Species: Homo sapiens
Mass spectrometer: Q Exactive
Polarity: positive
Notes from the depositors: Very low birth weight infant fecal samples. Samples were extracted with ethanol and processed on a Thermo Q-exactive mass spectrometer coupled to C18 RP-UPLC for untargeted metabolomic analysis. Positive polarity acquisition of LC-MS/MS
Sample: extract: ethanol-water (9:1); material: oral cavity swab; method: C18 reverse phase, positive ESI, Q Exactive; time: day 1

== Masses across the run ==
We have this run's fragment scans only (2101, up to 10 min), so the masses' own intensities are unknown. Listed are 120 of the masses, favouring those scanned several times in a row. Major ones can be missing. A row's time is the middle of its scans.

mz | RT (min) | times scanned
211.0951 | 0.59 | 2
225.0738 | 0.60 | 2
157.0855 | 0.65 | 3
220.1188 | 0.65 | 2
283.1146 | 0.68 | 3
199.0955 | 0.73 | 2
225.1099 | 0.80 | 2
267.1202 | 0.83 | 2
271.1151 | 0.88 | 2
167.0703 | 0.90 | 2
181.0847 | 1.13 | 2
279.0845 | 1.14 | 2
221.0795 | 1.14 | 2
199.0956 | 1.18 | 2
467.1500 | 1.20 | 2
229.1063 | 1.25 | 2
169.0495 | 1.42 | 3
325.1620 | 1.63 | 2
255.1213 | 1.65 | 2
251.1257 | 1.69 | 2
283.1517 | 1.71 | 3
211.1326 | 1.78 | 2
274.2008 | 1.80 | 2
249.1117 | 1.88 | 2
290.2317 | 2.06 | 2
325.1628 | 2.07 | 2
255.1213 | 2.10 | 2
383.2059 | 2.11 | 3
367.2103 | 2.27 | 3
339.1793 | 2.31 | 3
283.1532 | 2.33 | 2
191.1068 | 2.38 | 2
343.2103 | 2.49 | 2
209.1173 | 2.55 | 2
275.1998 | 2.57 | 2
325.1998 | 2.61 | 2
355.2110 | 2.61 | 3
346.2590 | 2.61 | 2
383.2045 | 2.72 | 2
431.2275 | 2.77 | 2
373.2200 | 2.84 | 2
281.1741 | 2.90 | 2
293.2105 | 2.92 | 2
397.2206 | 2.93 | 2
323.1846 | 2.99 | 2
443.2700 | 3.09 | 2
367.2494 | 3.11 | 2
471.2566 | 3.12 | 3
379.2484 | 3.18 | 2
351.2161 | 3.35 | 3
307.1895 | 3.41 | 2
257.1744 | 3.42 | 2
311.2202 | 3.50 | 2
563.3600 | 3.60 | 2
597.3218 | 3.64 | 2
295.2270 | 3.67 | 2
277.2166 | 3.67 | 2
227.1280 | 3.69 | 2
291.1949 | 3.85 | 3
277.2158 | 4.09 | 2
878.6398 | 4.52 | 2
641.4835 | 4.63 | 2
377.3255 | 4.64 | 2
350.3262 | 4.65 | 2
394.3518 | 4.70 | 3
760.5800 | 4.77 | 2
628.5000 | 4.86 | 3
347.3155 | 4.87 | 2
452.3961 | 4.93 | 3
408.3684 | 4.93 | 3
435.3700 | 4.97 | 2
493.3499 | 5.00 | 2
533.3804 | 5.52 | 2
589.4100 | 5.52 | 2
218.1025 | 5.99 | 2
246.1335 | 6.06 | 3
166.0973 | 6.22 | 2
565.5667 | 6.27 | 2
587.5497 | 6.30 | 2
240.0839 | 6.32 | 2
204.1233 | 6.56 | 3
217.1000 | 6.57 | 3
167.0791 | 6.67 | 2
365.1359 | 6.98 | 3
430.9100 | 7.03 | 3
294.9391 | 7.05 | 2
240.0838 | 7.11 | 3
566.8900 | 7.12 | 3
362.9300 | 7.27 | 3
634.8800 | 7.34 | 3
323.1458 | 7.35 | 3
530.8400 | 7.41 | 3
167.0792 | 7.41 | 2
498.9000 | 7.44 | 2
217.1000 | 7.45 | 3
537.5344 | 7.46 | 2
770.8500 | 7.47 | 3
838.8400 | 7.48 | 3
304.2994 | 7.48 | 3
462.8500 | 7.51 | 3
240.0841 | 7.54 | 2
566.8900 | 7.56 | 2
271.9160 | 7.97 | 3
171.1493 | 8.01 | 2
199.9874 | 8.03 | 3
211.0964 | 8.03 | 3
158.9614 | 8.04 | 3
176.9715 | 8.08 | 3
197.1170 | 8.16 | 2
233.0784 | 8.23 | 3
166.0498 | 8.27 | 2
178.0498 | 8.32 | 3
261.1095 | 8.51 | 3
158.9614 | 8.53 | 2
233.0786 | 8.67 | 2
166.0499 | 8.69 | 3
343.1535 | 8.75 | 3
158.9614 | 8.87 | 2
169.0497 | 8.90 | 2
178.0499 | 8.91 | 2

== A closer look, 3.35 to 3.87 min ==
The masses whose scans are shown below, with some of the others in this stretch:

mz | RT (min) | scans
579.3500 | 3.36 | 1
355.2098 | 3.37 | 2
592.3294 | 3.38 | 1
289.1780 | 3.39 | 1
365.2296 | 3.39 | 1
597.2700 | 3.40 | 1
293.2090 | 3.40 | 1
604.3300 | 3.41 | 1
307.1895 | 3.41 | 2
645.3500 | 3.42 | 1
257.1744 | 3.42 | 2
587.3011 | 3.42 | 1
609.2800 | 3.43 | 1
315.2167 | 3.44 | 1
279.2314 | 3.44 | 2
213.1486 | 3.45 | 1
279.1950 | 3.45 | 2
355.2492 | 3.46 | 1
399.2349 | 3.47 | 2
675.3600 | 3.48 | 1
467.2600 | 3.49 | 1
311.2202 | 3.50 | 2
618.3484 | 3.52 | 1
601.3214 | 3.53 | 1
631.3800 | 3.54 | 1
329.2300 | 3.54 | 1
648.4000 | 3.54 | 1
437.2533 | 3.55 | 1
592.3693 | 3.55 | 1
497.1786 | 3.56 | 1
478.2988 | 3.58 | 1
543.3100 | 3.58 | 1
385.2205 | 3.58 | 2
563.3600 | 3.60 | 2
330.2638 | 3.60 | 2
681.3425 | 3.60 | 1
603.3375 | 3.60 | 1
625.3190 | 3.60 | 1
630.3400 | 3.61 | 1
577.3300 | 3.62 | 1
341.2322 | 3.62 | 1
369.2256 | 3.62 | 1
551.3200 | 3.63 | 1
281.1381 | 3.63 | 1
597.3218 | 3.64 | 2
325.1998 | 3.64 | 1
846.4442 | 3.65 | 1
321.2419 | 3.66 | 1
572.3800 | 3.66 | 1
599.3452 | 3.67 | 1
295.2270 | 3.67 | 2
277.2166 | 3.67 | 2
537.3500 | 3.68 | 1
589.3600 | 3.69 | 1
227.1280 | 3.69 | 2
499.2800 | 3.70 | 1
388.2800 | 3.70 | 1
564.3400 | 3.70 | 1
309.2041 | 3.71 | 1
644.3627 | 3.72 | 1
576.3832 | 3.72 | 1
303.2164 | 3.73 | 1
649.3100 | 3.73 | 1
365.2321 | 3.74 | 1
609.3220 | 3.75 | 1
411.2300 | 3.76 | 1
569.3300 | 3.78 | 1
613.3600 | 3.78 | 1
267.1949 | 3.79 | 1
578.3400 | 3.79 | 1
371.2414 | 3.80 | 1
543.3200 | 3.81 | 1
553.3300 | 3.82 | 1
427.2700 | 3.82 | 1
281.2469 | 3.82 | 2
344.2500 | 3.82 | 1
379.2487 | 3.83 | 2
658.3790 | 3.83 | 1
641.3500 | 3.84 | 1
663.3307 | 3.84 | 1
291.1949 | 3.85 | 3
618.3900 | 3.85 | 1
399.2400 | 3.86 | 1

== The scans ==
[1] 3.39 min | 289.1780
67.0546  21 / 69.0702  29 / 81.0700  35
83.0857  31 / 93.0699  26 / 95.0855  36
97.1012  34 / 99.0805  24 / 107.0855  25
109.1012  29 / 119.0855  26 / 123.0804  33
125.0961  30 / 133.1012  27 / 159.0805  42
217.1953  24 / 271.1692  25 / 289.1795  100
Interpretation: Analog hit: FA 18:3;O2 | [M+H-H2O]+ | delta -4.0313 | -H4. Ion formula C18H25O3+. The link is tentative.
Assigned peaks:
  67.0546 C5H7+
  69.0702 C5H9+
  81.0700 C6H9+
  83.0857 C6H11+
  93.0699 C7H9+
  95.0855 C7H11+
  97.1012 C7H13+
  107.0855 C8H11+
  109.1012 C8H13+
  119.0855 C9H11+
  159.0805 C11H11O+
  271.1692 C18H23O2+ (H2O lost)
  289.1795 C18H25O3+ precursor

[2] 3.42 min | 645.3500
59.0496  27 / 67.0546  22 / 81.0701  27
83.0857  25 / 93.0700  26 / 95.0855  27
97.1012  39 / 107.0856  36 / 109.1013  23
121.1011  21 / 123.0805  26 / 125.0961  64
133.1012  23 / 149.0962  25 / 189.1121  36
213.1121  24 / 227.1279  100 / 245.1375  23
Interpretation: Small ions: 109.1013 C8H13+, 107.0856 C8H11+, 97.1012 C7H13+, 95.0855 C7H11+, 93.0700 C7H9+, 83.0857 C6H11+, 81.0701 C6H9+, 67.0546 C5H7+, 59.0496 C3H7O+. Formula candidates: C32H53O13+ 0.18. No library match.

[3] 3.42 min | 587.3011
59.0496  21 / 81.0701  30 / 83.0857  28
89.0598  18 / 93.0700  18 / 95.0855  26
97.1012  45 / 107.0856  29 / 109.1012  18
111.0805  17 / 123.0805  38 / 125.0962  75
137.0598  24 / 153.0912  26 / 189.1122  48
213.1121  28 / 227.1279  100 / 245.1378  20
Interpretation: Small ions: 109.1012 C8H13+, 107.0856 C8H11+, 97.1012 C7H13+, 95.0855 C7H11+, 93.0700 C7H9+, 89.0598 C4H9O2+, 83.0857 C6H11+, 81.0701 C6H9+, 59.0496 C3H7O+. Formula: undetermined. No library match.

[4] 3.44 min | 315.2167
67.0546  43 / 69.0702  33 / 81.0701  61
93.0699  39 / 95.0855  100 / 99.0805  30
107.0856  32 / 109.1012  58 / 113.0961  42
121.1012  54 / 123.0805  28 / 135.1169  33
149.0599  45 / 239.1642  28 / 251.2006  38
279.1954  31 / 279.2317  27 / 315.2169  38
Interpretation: Ion formula C17H31O5+; adduct and structure open.
Assigned peaks:
  67.0546 C5H7+
  69.0702 C5H9+
  81.0701 C6H9+
  93.0699 C7H9+
  95.0855 C7H11+
  99.0805 C6H11O+
  107.0856 C8H11+
  109.1012 C8H13+
  113.0961 C7H13O+
  135.1169 C10H15+
  149.0599 C9H9O2+
  239.1642 C14H23O3+ (C3H8O2 lost)
  251.2006 C16H27O2+ (CH2O2 + H2O lost)
  279.1954 C17H27O3+ (2 H2O lost)
  315.2169 C17H31O5+ precursor

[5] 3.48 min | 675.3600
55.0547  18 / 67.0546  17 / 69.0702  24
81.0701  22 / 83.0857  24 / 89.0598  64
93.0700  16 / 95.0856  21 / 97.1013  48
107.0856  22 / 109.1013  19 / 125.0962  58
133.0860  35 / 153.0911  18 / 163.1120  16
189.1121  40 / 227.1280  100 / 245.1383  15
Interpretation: Tentative composition C33H55O14+. A better scan would help confirm this.
Assigned peaks:
  55.0547 C4H7+
  67.0546 C5H7+
  69.0702 C5H9+
  81.0701 C6H9+
  83.0857 C6H11+
  89.0598 C4H9O2+
  93.0700 C7H9+
  95.0856 C7H11+
  97.1013 C7H13+
  107.0856 C8H11+
  109.1013 C8H13+
  153.0911 C9H13O2+
  163.1120 C11H15O+
  189.1121 C9H17O4+
  227.1280 C12H19O4+
  245.1383 C12H21O5+

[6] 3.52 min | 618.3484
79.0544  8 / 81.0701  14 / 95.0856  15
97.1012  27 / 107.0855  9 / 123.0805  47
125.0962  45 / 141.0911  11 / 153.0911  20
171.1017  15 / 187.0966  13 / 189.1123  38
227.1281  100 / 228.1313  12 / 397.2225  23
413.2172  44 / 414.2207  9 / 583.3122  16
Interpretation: Ion formula C30H52NO12+; adduct and structure open. Another ion of the same compound would help confirm this.
Assigned peaks:
  79.0544 C6H7+
  81.0701 C6H9+
  95.0856 C7H11+
  97.1012 C7H13+
  107.0855 C8H11+
  141.0911 C8H13O2+
  153.0911 C9H13O2+
  171.1017 C9H15O3+
  187.0966 C9H15O4+
  189.1123 C9H17O4+
  227.1281 C12H19O4+
  397.2225 C21H33O7+
  413.2172 C21H33O8+
  583.3122 C30H47O11+ (H2O + NH3 lost)

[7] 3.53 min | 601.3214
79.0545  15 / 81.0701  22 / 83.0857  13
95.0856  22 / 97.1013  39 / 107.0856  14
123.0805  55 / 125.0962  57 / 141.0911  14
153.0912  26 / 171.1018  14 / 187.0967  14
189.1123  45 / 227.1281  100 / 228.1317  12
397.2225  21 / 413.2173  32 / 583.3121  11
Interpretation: C30H49O12+; most likely C30H48O12 as [M+H]+. No structure assigned.
Assigned peaks:
  79.0545 C6H7+
  81.0701 C6H9+
  83.0857 C6H11+
  95.0856 C7H11+
  97.1013 C7H13+
  107.0856 C8H11+
  141.0911 C8H13O2+
  153.0912 C9H13O2+
  171.1018 C9H15O3+
  187.0967 C9H15O4+
  189.1123 C9H17O4+
  227.1281 C12H19O4+
  397.2225 C21H33O7+
  413.2173 C21H33O8+
  583.3121 C30H47O11+ (H2O lost)

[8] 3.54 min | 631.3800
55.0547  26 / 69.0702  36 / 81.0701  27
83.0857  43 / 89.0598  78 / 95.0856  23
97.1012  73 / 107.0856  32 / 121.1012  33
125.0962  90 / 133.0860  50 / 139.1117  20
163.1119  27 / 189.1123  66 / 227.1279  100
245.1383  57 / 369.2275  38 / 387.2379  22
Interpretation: Small ions: 107.0856 C8H11+, 97.1012 C7H13+, 95.0856 C7H11+, 89.0598 C4H9O2+, 83.0857 C6H11+, 81.0701 C6H9+, 69.0702 C5H9+, 55.0547 C4H7+. Formula candidates: C31H55N2O11+ 0.08. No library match.

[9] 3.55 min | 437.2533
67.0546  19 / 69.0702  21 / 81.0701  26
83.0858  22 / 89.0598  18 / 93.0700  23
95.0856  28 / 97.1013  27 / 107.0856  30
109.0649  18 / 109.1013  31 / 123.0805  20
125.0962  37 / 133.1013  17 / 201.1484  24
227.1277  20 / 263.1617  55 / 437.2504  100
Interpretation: Small ions: 109.1013 C8H13+, 107.0856 C8H11+, 97.1013 C7H13+, 95.0856 C7H11+, 93.0700 C7H9+, 89.0598 C4H9O2+, 83.0858 C6H11+, 81.0701 C6H9+, 69.0702 C5H9+, 67.0546 C5H7+. Formula: undetermined. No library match. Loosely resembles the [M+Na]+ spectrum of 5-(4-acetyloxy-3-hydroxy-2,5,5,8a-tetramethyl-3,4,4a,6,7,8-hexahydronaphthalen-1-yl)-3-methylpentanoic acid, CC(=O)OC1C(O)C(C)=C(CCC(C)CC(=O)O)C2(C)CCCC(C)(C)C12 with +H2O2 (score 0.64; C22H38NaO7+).

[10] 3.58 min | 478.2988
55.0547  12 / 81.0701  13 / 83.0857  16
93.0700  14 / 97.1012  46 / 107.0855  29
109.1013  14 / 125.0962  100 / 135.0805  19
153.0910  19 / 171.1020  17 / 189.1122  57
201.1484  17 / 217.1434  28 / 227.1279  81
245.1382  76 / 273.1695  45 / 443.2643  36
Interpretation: C23H44NO9+; most likely C23H40O9 as [M+NH4]+. No structure assigned. Likely class: Glycerolipids.
Ranked candidates for C23H40O9 [M+NH4]+:
  CCOC(=O)CCCCCCCC(=O)OCC(O)COC(=O)CCCCCCCC(=O)O (in silico): 8%
  CCOC(=O)CCCCCCCC(=O)OCC(CO)OC(=O)CCCCCCCC(=O)O (in silico): 6%
  CCOC(=O)CCCCCCCC(=O)OC(CO)COC(=O)CCCCCCCC(=O)O (in silico): 3%
  not listed: 83%
Assigned peaks:
  55.0547 C4H7+
  81.0701 C6H9+
  83.0857 C6H11+
  93.0700 C7H9+
  97.1012 C7H13+
  107.0855 C8H11+
  109.1013 C8H13+
  153.0910 C9H13O2+
  171.1020 C9H15O3+
  189.1122 C9H17O4+
  201.1484 C11H21O3+
  217.1434 C11H21O4+
  227.1279 C12H19O4+
  245.1382 C12H21O5+
  273.1695 C14H25O5+
  443.2643 C23H39O8+ (H2O + NH3 lost)

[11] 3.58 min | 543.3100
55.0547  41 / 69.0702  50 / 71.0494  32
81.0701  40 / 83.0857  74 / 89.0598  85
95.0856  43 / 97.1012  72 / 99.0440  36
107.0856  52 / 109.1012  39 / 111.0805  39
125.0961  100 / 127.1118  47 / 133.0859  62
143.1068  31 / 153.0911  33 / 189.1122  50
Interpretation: Small ions: 109.1012 C8H13+, 107.0856 C8H11+, 97.1012 C7H13+, 95.0856 C7H11+, 89.0598 C4H9O2+, 83.0857 C6H11+, 81.0701 C6H9+, 71.0494 C4H7O+, 69.0702 C5H9+, 55.0547 C4H7+. Formula: undetermined. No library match.

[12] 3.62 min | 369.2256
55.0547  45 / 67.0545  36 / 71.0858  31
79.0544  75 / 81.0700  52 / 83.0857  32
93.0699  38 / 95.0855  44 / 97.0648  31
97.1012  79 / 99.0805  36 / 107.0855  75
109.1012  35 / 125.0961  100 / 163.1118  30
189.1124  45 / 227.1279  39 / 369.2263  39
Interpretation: C20H33O6+; most likely C20H32O6 as [M+H]+. No structure assigned.
Assigned peaks:
  55.0547 C4H7+
  67.0545 C5H7+
  71.0858 C5H11+
  79.0544 C6H7+
  81.0700 C6H9+
  83.0857 C6H11+
  93.0699 C7H9+
  95.0855 C7H11+
  97.0648 C6H9O+
  97.1012 C7H13+
  99.0805 C6H11O+
  107.0855 C8H11+
  109.1012 C8H13+
  163.1118 C11H15O+
  189.1124 C9H17O4+
  227.1279 C12H19O4+
  369.2263 C20H33O6+ precursor

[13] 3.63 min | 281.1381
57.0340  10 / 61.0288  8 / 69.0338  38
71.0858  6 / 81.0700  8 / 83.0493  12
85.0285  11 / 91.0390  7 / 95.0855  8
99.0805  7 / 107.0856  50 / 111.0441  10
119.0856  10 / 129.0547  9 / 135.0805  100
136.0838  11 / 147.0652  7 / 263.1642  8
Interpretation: Ion formula C15H21O5+; adduct and structure open.
Ranked candidates for C15H22O6 [M+H-H2O]+:
  Cc1ccc(C2OC(CO)C(O)C(C(O)CO)O2)cc1C: 27%
  Cc1ccc(C2OCC(O)C(C(O)C(O)CO)O2)cc1C: 9%
  Cc1ccc(C2OCC(O)C(C(O)C(O)CO)O2)c(C)c1: 7%
  not listed: 57%
Assigned peaks:
  57.0340 C3H5O+
  61.0288 C2H5O2+
  69.0338 C4H5O+
  71.0858 C5H11+
  81.0700 C6H9+
  83.0493 C5H7O+
  85.0285 C4H5O2+
  91.0390 C3H7O3+
  95.0855 C7H11+
  99.0805 C6H11O+
  107.0856 C8H11+
  111.0441 C6H7O2+
  119.0856 C9H11+
  129.0547 C6H9O3+
  147.0652 C6H11O4+

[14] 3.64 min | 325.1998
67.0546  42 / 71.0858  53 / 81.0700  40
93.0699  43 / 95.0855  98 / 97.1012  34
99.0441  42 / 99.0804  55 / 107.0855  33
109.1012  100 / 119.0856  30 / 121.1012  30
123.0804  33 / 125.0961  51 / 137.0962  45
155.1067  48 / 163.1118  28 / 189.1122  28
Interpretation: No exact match. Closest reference: FA 18:3;O2 ([M+H-H2O]+ 293.2111), shifted by +31.9898 (+O2). That gives C18H29O5+. The link is tentative.
Assigned peaks:
  67.0546 C5H7+
  81.0700 C6H9+
  93.0699 C7H9+
  95.0855 C7H11+
  97.1012 C7H13+
  99.0441 C5H7O2+
  107.0855 C8H11+
  109.1012 C8H13+
  119.0856 C9H11+
  137.0962 C9H13O+
  155.1067 C9H15O2+
  163.1118 C11H15O+

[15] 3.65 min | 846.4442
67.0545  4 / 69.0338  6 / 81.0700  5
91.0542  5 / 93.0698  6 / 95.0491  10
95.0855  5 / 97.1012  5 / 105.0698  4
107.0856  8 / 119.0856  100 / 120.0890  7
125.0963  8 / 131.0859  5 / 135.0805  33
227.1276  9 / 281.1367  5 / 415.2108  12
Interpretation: Small ions: 119.0856 C9H11+, 107.0856 C8H11+, 93.0698 C7H9+, 91.0542 C7H7+, 81.0700 C6H9+, 69.0338 C4H5O+. Formula: undetermined. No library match.

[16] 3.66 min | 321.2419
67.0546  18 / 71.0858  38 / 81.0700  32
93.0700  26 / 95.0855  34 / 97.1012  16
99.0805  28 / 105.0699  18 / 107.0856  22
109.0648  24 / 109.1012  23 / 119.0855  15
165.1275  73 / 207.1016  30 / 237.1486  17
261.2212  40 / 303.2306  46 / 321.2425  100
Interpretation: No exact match. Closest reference: FA 18:3;O ([M+H]+ 295.2268), shifted by +26.0157 (+C2H2). That gives C20H32O3 ([M+H]+). Suggests C2H2 more (two carbons and a double bond). Treat the relationship as a lead only.
Assigned peaks:
  67.0546 C5H7+
  71.0858 C5H11+
  81.0700 C6H9+
  93.0700 C7H9+
  95.0855 C7H11+
  97.1012 C7H13+
  99.0805 C6H11O+
  105.0699 C8H9+
  107.0856 C8H11+
  109.0648 C7H9O+
  109.1012 C8H13+
  119.0855 C9H11+
  165.1275 C11H17O+
  303.2306 C20H31O2+ (H2O lost)
  321.2425 C20H33O3+ precursor

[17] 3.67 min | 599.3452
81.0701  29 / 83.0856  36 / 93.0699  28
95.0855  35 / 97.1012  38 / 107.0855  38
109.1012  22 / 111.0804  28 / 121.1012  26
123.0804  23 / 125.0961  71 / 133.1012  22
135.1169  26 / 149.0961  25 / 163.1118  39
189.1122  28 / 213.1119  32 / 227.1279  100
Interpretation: Small ions: 135.1169 C10H15+, 109.1012 C8H13+, 107.0855 C8H11+, 97.1012 C7H13+, 95.0855 C7H11+, 93.0699 C7H9+, 83.0856 C6H11+, 81.0701 C6H9+. Formula candidates: C31H51O11+ 0.12. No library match.

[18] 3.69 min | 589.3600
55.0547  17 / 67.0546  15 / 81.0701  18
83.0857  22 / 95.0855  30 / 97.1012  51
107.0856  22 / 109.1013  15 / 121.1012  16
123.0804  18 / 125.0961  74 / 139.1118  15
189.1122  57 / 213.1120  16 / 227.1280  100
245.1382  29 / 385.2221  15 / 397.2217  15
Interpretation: Small ions: 109.1013 C8H13+, 107.0856 C8H11+, 97.1012 C7H13+, 95.0855 C7H11+, 83.0857 C6H11+, 81.0701 C6H9+, 67.0546 C5H7+, 55.0547 C4H7+. Formula candidates: C30H53O11+ 0.20. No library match.

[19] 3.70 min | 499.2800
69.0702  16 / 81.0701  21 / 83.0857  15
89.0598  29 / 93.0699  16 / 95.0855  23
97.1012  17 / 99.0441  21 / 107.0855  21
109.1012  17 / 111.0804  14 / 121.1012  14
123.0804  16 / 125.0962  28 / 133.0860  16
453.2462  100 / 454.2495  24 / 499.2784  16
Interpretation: Small ions: 109.1012 C8H13+, 107.0855 C8H11+, 97.1012 C7H13+, 95.0855 C7H11+, 93.0699 C7H9+, 89.0598 C4H9O2+, 83.0857 C6H11+, 81.0701 C6H9+, 69.0702 C5H9+. Formula: undetermined. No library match.

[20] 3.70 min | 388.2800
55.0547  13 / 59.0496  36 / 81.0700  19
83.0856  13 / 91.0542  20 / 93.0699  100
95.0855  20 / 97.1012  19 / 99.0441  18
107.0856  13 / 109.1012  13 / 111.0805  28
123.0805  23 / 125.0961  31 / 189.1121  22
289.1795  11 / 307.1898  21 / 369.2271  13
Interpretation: Small ions: 109.1012 C8H13+, 107.0856 C8H11+, 97.1012 C7H13+, 95.0855 C7H11+, 93.0699 C7H9+, 91.0542 C7H7+, 83.0856 C6H11+, 81.0700 C6H9+, 59.0496 C3H7O+, 55.0547 C4H7+. Formula candidates: C19H38N3O5+ 0.31. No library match.

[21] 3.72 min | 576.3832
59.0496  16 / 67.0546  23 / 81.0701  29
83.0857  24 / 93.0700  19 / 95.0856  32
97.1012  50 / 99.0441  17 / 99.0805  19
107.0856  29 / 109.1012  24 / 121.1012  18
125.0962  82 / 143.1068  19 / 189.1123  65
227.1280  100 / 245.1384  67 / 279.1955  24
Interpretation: Small ions: 143.1068 C8H15O2+, 109.1012 C8H13+, 107.0856 C8H11+, 97.1012 C7H13+, 95.0856 C7H11+, 93.0700 C7H9+, 83.0857 C6H11+, 81.0701 C6H9+, 67.0546 C5H7+, 59.0496 C3H7O+. Formula: undetermined. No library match.

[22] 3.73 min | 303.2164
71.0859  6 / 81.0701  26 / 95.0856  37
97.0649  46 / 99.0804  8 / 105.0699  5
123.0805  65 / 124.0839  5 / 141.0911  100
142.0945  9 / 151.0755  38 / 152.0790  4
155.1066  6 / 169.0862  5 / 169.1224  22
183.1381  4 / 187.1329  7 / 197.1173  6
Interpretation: C16H31O5+; most likely C16H30O5 as [M+H]+. No structure assigned.
Assigned peaks:
  71.0859 C5H11+
  81.0701 C6H9+
  95.0856 C7H11+
  97.0649 C6H9O+
  99.0804 C6H11O+
  105.0699 C8H9+
  141.0911 C8H13O2+
  151.0755 C9H11O2+
  155.1066 C9H15O2+
  169.1224 C10H17O2+
  183.1381 C11H19O2+
  187.1329 C10H19O3+

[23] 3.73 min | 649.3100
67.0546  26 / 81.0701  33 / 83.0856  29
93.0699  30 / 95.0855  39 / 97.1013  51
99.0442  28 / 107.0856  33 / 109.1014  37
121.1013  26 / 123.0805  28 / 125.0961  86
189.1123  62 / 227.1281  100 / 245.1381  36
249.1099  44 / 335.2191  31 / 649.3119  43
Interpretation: Small ions: 109.1014 C8H13+, 107.0856 C8H11+, 97.1013 C7H13+, 95.0855 C7H11+, 93.0699 C7H9+, 83.0856 C6H11+, 81.0701 C6H9+, 67.0546 C5H7+. Formula: undetermined. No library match.

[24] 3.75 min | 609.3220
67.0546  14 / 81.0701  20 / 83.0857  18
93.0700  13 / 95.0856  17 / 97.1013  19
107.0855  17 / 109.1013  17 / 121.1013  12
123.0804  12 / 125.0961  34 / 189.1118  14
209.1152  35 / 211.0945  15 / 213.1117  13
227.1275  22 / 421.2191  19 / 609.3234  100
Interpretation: C30H50NaO11+; most likely C30H50O11 as [M+Na]+. No structure assigned. Likely class: Glycerolipids. Another ion of the same compound would help confirm this.
Assigned peaks:
  67.0546 C5H7+
  81.0701 C6H9+
  83.0857 C6H11+
  93.0700 C7H9+
  95.0856 C7H11+
  97.1013 C7H13+
  107.0855 C8H11+
  109.1013 C8H13+
  189.1118 C9H17O4+
  209.1152 C10H18NaO3+
  211.0945 C9H16NaO4+
  213.1117 C11H17O4+
  227.1275 C12H19O4+
  421.2191 C21H34NaO7+
  609.3234 C30H50NaO11+ precursor

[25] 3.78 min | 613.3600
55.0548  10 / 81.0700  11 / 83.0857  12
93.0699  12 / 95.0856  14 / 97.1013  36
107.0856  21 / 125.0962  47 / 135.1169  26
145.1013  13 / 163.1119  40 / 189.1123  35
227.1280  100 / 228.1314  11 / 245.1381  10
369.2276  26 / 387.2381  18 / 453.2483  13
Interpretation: C32H53O11+; most likely C32H52O11 as [M+H]+. No structure assigned.
Assigned peaks:
  55.0548 C4H7+
  81.0700 C6H9+
  83.0857 C6H11+
  93.0699 C7H9+
  95.0856 C7H11+
  97.1013 C7H13+
  107.0856 C8H11+
  135.1169 C10H15+
  145.1013 C11H13+
  163.1119 C11H15O+
  189.1123 C9H17O4+
  227.1280 C12H19O4+
  245.1381 C12H21O5+
  369.2276 C20H33O6+
  387.2381 C20H35O7+
  453.2483 C24H37O8+

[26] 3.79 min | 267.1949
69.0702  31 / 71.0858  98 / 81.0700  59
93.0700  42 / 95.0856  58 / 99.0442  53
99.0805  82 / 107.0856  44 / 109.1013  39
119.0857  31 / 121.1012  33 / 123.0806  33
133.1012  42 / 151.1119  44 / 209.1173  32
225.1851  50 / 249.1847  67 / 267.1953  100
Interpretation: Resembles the [M+H-H2O]+ spectrum of FA 18:3;O2 (m/z 293.2111); the precursor differs by -C2H2. Ion formula C16H27O3+. The formula is firmer than the structure.
Assigned peaks:
  69.0702 C5H9+
  71.0858 C5H11+
  81.0700 C6H9+
  93.0700 C7H9+
  95.0856 C7H11+
  99.0805 C6H11O+
  107.0856 C8H11+
  109.1013 C8H13+
  119.0857 C9H11+
  151.1119 C10H15O+
  249.1847 C16H25O2+ (H2O lost)
  267.1953 C16H27O3+ precursor

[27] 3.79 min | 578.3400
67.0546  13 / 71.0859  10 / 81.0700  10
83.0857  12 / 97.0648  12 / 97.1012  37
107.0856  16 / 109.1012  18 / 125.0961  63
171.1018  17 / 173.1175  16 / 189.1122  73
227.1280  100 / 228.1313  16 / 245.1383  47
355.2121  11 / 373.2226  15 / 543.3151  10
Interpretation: Small ions: 173.1175 C9H17O3+, 109.1012 C8H13+, 107.0856 C8H11+, 97.1012 C7H13+, 83.0857 C6H11+, 81.0700 C6H9+, 71.0859 C5H11+, 67.0546 C5H7+. Formula: undetermined. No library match.

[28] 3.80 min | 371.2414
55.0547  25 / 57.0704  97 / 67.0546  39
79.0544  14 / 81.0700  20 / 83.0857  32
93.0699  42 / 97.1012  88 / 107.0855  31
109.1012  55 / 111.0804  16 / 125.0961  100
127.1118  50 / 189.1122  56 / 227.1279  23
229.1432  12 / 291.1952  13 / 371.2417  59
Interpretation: Tentative composition C20H35O6+.
Assigned peaks:
  55.0547 C4H7+
  57.0704 C4H9+
  67.0546 C5H7+
  79.0544 C6H7+
  81.0700 C6H9+
  83.0857 C6H11+
  93.0699 C7H9+
  97.1012 C7H13+
  107.0855 C8H11+
  109.1012 C8H13+
  111.0804 C7H11O+
  127.1118 C8H15O+
  189.1122 C9H17O4+
  227.1279 C12H19O4+
  229.1432 C12H21O4+
  291.1952 C18H27O3+
  371.2417 C20H35O6+ precursor

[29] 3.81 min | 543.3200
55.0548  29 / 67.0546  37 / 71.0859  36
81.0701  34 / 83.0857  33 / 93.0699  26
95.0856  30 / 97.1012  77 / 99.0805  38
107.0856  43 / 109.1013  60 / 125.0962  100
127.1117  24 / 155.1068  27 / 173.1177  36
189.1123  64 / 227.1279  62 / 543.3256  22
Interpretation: Small ions: 173.1177 C9H17O3+, 109.1013 C8H13+, 107.0856 C8H11+, 97.1012 C7H13+, 95.0856 C7H11+, 93.0699 C7H9+, 83.0857 C6H11+, 81.0701 C6H9+, 71.0859 C5H11+, 67.0546 C5H7+, 55.0548 C4H7+. Formula: undetermined. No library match.

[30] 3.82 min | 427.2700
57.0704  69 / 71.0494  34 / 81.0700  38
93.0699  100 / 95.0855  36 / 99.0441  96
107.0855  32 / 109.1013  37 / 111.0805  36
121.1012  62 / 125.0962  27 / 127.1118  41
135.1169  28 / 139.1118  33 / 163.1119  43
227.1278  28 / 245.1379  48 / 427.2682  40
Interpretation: Tentative composition C23H39O7+. Another ion of the same compound would help confirm this.
Assigned peaks:
  57.0704 C4H9+
  71.0494 C4H7O+
  81.0700 C6H9+
  93.0699 C7H9+
  95.0855 C7H11+
  99.0441 C5H7O2+
  107.0855 C8H11+
  109.1013 C8H13+
  111.0805 C7H11O+
  127.1118 C8H15O+
  135.1169 C10H15+
  139.1118 C9H15O+
  163.1119 C11H15O+
  227.1278 C12H19O4+
  245.1379 C12H21O5+
  427.2682 C23H39O7+ precursor

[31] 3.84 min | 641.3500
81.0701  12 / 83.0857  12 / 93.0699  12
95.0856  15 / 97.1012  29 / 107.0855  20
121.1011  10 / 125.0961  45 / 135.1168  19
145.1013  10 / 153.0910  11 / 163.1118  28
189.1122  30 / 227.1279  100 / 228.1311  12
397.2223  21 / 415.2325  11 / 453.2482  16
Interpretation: Tentative composition C31H54NaO12+. Another ion of the same compound would help confirm this.
Assigned peaks:
  81.0701 C6H9+
  83.0857 C6H11+
  93.0699 C7H9+
  95.0856 C7H11+
  97.1012 C7H13+
  107.0855 C8H11+
  135.1168 C10H15+
  145.1013 C11H13+
  153.0910 C9H13O2+
  163.1118 C11H15O+
  189.1122 C9H17O4+
  227.1279 C12H19O4+
  397.2223 C21H33O7+

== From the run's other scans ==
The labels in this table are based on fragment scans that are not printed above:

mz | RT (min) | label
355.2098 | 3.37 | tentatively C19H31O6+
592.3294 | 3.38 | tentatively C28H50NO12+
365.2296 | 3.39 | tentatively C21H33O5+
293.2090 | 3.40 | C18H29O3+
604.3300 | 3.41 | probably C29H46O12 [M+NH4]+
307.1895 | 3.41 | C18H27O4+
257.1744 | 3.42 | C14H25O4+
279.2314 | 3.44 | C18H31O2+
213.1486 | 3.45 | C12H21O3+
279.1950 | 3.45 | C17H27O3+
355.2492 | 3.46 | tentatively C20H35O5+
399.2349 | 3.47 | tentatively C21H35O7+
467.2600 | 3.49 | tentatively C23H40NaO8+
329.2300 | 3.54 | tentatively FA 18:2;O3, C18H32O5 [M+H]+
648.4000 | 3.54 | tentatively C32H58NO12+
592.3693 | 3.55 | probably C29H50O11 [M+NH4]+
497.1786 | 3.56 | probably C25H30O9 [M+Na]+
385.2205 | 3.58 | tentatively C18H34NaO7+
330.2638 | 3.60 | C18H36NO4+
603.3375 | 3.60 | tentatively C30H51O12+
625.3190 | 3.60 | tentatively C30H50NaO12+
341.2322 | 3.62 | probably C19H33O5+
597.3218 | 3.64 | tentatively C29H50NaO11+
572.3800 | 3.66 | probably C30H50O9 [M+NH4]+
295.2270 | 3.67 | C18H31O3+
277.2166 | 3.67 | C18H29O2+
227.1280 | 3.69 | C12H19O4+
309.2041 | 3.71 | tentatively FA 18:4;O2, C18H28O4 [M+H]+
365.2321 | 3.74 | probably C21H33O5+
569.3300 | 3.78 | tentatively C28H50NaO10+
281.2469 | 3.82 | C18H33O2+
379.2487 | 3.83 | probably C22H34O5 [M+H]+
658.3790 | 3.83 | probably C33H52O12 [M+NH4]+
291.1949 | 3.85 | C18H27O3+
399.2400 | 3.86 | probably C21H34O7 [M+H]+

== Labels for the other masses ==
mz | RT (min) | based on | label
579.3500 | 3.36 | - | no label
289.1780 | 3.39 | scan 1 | C18H25O3+
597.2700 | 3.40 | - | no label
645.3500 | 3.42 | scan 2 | no label
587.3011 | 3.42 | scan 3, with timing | probably [M+H]+ of the molecule that gives 604.3300 (C29H46O12)
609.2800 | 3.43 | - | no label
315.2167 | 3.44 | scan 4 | C17H31O5+
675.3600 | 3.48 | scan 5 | tentatively C33H55O14+
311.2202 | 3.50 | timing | probably [M+H-H2O]+ of the molecule that gives 329.2300 (tentatively FA 18:2;O3)
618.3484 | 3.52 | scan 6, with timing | probably [M+NH4]+ of the molecule that gives 601.3214 (C30H48O12)
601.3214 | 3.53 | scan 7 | probably C30H48O12 [M+H]+
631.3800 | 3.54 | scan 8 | no label
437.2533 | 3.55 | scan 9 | no label
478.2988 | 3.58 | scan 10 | probably C23H40O9 [M+NH4]+
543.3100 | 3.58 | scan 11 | no label
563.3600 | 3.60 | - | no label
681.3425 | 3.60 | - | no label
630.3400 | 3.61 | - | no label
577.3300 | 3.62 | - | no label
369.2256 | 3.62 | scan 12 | probably C20H32O6 [M+H]+
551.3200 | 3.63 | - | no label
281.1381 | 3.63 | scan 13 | C15H21O5+
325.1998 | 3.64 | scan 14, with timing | C18H29O5+, though it may just be [M+Na]+ of the molecule that gives 303.2164 (C16H30O5)
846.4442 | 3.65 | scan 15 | no label
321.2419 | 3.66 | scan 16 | probably C20H32O3 [M+H]+
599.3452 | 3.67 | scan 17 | no label
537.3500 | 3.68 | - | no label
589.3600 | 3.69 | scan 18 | no label
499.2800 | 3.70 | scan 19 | no label
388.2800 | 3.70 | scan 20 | no label
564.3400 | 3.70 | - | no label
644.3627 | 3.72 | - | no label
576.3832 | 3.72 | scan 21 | no label
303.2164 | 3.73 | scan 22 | probably C16H30O5 [M+H]+
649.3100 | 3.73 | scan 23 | no label
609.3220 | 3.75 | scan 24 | probably C30H50O11 [M+Na]+
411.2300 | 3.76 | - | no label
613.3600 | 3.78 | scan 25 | probably C32H52O11 [M+H]+
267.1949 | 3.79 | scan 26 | C16H27O3+
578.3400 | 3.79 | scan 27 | no label
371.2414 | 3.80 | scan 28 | tentatively C20H35O6+
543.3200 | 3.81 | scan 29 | no label
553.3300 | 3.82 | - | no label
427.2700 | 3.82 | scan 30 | tentatively C23H39O7+
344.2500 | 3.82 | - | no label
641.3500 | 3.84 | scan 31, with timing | tentatively C31H54NaO12+, though it may just be [M+H]+ of the molecule that gives 658.3790 (C33H52O12)
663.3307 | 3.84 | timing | probably [M+Na]+ of the molecule that gives 658.3790 (C33H52O12)
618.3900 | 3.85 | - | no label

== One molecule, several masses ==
- At 3.41 min, 2 masses probably come from one molecule, C29H46O12: 604.3300 [M+NH4]+ and 587.3011 [M+H]+.
- At 3.53 min, 2 masses probably come from one molecule, C30H48O12: 601.3214 [M+H]+ and 618.3484 [M+NH4]+.
- At 3.54 min, 2 masses probably come from one molecule, tentatively FA 18:2;O3 (C18H32O5): 329.2300 [M+H]+ and 311.2202 [M+H-H2O]+.
- At 3.83 min, 2 masses probably come from one molecule, C33H52O12: 658.3790 [M+NH4]+ and 663.3307 [M+Na]+.